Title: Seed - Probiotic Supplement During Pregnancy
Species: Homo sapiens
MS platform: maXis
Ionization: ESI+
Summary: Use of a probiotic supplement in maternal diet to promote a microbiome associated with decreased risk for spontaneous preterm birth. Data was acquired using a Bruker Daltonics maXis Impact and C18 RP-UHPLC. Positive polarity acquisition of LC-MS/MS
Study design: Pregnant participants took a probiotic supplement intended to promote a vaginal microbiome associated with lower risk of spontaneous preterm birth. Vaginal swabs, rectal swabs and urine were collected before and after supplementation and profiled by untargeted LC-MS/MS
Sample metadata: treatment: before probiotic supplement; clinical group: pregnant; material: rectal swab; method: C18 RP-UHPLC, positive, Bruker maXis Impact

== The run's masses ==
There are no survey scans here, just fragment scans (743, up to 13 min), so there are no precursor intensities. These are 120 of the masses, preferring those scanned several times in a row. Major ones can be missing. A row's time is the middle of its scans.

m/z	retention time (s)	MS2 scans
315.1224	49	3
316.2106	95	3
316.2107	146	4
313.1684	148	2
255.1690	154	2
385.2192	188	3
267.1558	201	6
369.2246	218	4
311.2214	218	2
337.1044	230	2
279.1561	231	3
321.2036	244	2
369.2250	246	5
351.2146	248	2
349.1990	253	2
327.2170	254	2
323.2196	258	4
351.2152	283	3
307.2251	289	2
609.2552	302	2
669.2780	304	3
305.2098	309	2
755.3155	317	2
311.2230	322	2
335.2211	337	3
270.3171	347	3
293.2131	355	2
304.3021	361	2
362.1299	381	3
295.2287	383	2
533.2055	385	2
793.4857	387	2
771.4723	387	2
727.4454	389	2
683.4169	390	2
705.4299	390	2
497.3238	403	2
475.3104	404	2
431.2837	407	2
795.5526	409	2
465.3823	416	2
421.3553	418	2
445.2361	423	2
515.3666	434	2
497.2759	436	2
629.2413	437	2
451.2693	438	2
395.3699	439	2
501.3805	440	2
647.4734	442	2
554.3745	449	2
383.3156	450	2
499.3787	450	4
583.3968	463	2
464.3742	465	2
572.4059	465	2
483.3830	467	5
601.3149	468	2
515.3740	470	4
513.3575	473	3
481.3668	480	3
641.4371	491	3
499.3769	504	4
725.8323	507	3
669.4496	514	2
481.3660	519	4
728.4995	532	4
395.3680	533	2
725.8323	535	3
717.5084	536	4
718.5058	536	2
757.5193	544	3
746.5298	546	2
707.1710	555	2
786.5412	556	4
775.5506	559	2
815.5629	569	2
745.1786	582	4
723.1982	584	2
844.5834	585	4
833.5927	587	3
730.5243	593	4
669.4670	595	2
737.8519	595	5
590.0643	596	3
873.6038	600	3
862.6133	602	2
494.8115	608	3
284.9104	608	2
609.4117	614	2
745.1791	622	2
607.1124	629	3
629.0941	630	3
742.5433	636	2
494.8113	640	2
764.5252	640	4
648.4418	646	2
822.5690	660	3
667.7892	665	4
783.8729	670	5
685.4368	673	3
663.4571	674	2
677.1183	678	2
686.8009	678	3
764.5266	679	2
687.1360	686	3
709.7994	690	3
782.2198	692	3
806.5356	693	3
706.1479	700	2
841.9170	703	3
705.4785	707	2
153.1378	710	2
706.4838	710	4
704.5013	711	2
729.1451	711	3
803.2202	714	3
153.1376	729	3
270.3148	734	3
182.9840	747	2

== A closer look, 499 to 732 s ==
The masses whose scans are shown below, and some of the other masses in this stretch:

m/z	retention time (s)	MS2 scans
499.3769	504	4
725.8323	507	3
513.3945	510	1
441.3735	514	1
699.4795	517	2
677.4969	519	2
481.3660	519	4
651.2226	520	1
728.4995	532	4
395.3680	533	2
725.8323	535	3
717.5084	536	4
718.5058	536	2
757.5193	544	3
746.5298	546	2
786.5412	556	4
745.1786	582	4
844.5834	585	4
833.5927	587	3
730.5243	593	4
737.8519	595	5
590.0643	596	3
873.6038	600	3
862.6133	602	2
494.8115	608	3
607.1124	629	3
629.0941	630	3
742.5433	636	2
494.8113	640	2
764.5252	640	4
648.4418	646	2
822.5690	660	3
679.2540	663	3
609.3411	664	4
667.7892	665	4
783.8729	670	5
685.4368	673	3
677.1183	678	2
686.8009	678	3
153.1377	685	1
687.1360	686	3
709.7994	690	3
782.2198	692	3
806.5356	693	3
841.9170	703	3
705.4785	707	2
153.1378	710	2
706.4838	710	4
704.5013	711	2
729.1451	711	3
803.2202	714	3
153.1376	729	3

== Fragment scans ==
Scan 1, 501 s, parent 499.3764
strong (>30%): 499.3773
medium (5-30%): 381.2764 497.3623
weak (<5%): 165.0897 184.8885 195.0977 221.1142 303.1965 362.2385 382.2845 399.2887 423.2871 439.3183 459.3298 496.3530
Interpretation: Candidate ion formulas, none certain: C32H51O4+, score 0.18. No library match.

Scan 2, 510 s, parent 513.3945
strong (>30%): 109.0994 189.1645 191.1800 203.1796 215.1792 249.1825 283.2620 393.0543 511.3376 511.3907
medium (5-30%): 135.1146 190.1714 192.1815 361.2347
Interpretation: Best ion formula, uncertain: C33H53O4+.
Fragment ions:
109.0994: C8H13+
135.1146: C10H15+
189.1645: C14H21+
191.1800: C14H23+
203.1796: C15H23+
215.1792: C16H23+
249.1825: C16H25O2+
283.2620: C18H35O2+
361.2347: C22H33O4+

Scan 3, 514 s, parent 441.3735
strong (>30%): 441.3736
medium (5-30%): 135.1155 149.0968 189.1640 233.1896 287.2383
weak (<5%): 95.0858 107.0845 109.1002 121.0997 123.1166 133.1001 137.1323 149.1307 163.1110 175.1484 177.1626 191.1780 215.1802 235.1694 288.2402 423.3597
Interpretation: C30H48O2, [M+H]+: 11-oxo-alpha-amyrin or an isomer (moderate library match). CC1CCC2(C)CCC3(C)C(=CC(=O)C4C5(C)CCC(O)C(C)(C)C5CCC43C)C2C1C. Belongs to Prenol lipids.
Fragment ions:
95.0858: C7H11+
107.0845: C8H11+
109.1002: C8H13+
121.0997: C9H13+
123.1166: C9H15+
133.1001: C10H13+
135.1155: C10H15+
137.1323: C10H17+
149.0968: C10H13O+
149.1307: C11H17+
163.1110: C11H15O+
175.1484: C13H19+
177.1626: C13H21+
189.1640: C14H21+
191.1780: C14H23+
215.1802: C16H23+
233.1896: C16H25O+
235.1694: C15H23O2+
287.2383: C20H31O+
423.3597: C30H47O+
441.3736: C30H49O2+ precursor

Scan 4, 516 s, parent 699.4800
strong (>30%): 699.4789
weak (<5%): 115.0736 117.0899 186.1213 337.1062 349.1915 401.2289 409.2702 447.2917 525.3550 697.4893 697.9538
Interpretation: Best ion formula, uncertain: C40H68NaO8+. This scan alone may not settle the call.
Fragment ions:
115.0736: C6H11O2+
117.0899: C6H13O2+
409.2702: C25H38NaO3+
525.3550: C31H50NaO5+
699.4789: C40H68NaO8+ precursor

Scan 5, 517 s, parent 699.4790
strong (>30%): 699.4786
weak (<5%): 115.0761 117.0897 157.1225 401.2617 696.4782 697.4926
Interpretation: Best ion formula, uncertain: C40H68NaO8+. This scan alone may not settle the call.
Fragment ions:
115.0761: C6H11O2+
117.0897: C6H13O2+
157.1225: C9H17O2+
699.4786: C40H68NaO8+ precursor

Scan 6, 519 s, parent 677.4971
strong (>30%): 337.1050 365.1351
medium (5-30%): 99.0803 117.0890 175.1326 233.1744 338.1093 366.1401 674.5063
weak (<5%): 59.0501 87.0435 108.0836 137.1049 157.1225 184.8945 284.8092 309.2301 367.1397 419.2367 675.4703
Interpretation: Best ion formula, uncertain: C40H69O8+. Another ion of the same compound would help confirm this.

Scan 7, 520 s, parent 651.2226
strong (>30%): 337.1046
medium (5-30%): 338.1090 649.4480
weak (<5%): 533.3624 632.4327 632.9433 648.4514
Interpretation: Candidate ion formulas, none certain: C38H35O10+, score 0.12. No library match.

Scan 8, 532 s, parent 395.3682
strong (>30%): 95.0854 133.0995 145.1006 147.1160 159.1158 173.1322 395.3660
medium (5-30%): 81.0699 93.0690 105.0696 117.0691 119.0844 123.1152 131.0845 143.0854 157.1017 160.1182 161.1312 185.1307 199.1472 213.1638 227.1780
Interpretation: Best ion formula, uncertain: C29H47+. Class: Steroids and steroid derivatives.
Chance of each structure:
Ikshusterol, CCC(CCC(C)C1CCC2C3C(O)C=C4CC(O)CCC4(C)C3CCC12C)C(C)C as [M+H-2H2O]+: 0.19
Stigmast-4-ene-3,6-diol, CCC(CCC(C)C1CCC2C3CC(O)C4=CC(O)CCC4(C)C3CCC12C)C(C)C as [M+H-2H2O]+: 0.04
CCC(CCC(C)C1CCC2C3C=CC4=CC=CCC4(C)C3CCC12C)C(C)C as [M+H]+: 0.04
something else: 0.73
Fragment ions:
81.0699: C6H9+
93.0690: C7H9+
95.0854: C7H11+
105.0696: C8H9+
117.0691: C9H9+
119.0844: C9H11+
123.1152: C9H15+
131.0845: C10H11+
133.0995: C10H13+
143.0854: C11H11+
145.1006: C11H13+
147.1160: C11H15+
157.1017: C12H13+
159.1158: C12H15+
161.1312: C12H17+
173.1322: C13H17+
185.1307: C14H17+
199.1472: C15H19+
213.1638: C16H21+
227.1780: C17H23+
395.3660: C29H47+ precursor

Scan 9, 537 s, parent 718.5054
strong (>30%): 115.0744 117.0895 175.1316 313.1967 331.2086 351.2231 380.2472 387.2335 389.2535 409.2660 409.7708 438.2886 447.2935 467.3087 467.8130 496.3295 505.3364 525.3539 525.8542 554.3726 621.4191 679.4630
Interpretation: Candidate ion formulas, none certain: C38H73NO9P+, score 0.16; C45H68NO6+, score 0.09. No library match.

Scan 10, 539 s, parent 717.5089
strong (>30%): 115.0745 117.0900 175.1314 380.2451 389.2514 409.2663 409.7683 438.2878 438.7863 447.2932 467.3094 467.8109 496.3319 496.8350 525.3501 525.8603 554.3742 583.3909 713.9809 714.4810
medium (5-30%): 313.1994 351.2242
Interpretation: Candidate ion formulas, none certain: C39H74O9P+, score 0.14. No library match.

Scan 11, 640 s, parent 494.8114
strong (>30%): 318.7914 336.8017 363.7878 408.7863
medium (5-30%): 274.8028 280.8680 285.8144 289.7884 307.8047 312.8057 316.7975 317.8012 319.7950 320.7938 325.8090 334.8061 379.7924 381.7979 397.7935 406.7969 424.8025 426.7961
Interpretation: Reads as inorganic or metal-containing ion.

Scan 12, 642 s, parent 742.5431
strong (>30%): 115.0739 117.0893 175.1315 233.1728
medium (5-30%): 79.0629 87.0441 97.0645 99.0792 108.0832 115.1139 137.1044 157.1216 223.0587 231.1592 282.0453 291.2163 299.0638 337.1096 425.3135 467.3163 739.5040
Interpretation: Fragments with one fitting formula: 87.0441 C4H7O2+. Candidate ion formulas, none certain: C41H77NO8P+, score 0.28; C41H76NO10+, score 0.12; C39H77NNaO10+, score 0.08. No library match.

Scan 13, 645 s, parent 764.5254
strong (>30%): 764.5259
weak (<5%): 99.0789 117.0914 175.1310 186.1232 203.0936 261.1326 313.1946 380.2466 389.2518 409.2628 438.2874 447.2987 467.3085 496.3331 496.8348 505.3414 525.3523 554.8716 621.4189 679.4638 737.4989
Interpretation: Best ion formula, uncertain: C43H75NO8P+. This scan alone may not settle the call.
Fragment ions:
99.0789: C6H11O+
117.0914: C6H13O2+
175.1310: C9H19O3+
313.1946: C24H25+
447.2987: C27H44O3P+
505.3414: C30H50O4P+
679.4638: C39H68O7P+
737.4989: C42H74O8P+
764.5259: C43H75NO8P+ precursor

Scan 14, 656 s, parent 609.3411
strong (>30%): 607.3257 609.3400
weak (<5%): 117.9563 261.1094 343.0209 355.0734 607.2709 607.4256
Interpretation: Reads as siloxane background ion. This scan alone may not settle the call.

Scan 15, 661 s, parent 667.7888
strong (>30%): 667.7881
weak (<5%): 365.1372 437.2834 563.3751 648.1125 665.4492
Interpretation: Reads as inorganic or metal-containing ion. This scan alone may not settle the call.

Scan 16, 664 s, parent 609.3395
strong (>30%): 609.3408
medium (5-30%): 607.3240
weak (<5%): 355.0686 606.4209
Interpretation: Best ion formula, uncertain: C34H50NaO8+. This scan alone may not settle the call.

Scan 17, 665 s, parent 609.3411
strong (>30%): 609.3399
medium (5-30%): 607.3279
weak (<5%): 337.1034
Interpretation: Best ion formula, uncertain: C34H50NaO8+. This scan alone may not settle the call.

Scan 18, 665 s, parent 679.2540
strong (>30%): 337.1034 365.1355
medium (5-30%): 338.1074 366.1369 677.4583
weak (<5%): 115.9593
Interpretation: Candidate ion formulas, none certain: C40H39O10+, score 0.11. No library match.

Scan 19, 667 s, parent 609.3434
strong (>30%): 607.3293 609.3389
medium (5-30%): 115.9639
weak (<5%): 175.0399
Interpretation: Best ion formula, uncertain: C34H50NaO8+. This scan alone may not settle the call.

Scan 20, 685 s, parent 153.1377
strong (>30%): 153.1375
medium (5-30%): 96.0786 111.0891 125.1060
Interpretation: Composition C9H17N2+; not identified further. Class: Azepanes.
Fragment ions:
96.0786: C6H10N+
111.0891: C6H11N2+
125.1060: C7H13N2+
153.1375: C9H17N2+ precursor

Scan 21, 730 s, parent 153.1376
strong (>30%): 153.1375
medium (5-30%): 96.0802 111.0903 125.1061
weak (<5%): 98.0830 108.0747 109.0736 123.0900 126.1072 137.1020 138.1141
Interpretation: Composition C9H17N2+; not identified further. Class: Azepanes.
Fragment ions:
96.0802: C6H10N+
109.0736: C6H9N2+
111.0903: C6H11N2+
123.0900: C7H11N2+
125.1061: C7H13N2+
153.1375: C9H17N2+ precursor

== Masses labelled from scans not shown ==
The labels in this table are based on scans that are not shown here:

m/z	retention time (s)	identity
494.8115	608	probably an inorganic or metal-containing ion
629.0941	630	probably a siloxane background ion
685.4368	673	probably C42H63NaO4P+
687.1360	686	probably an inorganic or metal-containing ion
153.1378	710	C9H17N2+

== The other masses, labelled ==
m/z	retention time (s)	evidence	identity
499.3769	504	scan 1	no label
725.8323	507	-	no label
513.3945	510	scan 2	tentatively C33H53O4+
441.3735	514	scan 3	tentatively 11-oxo-alpha-amyrin or an isomer, C30H48O2 [M+H]+
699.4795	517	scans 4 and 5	tentatively C40H68NaO8+
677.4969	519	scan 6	tentatively C40H69O8+
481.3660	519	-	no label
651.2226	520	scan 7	no label
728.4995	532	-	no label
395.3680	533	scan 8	tentatively C29H47+
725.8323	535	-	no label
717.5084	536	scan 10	no label
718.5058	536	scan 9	no label
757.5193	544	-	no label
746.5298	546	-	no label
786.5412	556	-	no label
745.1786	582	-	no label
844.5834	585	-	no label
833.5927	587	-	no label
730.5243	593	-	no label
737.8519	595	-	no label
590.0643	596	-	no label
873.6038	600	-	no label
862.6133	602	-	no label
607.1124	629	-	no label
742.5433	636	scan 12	no label
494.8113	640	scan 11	probably an inorganic or metal-containing ion
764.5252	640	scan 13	tentatively C43H75NO8P+
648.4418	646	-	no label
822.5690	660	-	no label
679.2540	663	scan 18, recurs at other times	no label (perhaps background, or a peak's tail)
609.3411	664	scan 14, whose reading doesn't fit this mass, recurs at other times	no label (perhaps background, or a peak's tail)
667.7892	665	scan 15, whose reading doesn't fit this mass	no label
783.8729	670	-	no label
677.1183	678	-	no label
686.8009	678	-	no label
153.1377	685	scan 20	C9H17N2+
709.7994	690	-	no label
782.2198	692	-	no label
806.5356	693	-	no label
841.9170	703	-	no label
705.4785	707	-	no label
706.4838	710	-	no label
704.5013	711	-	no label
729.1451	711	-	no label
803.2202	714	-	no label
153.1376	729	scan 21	C9H17N2+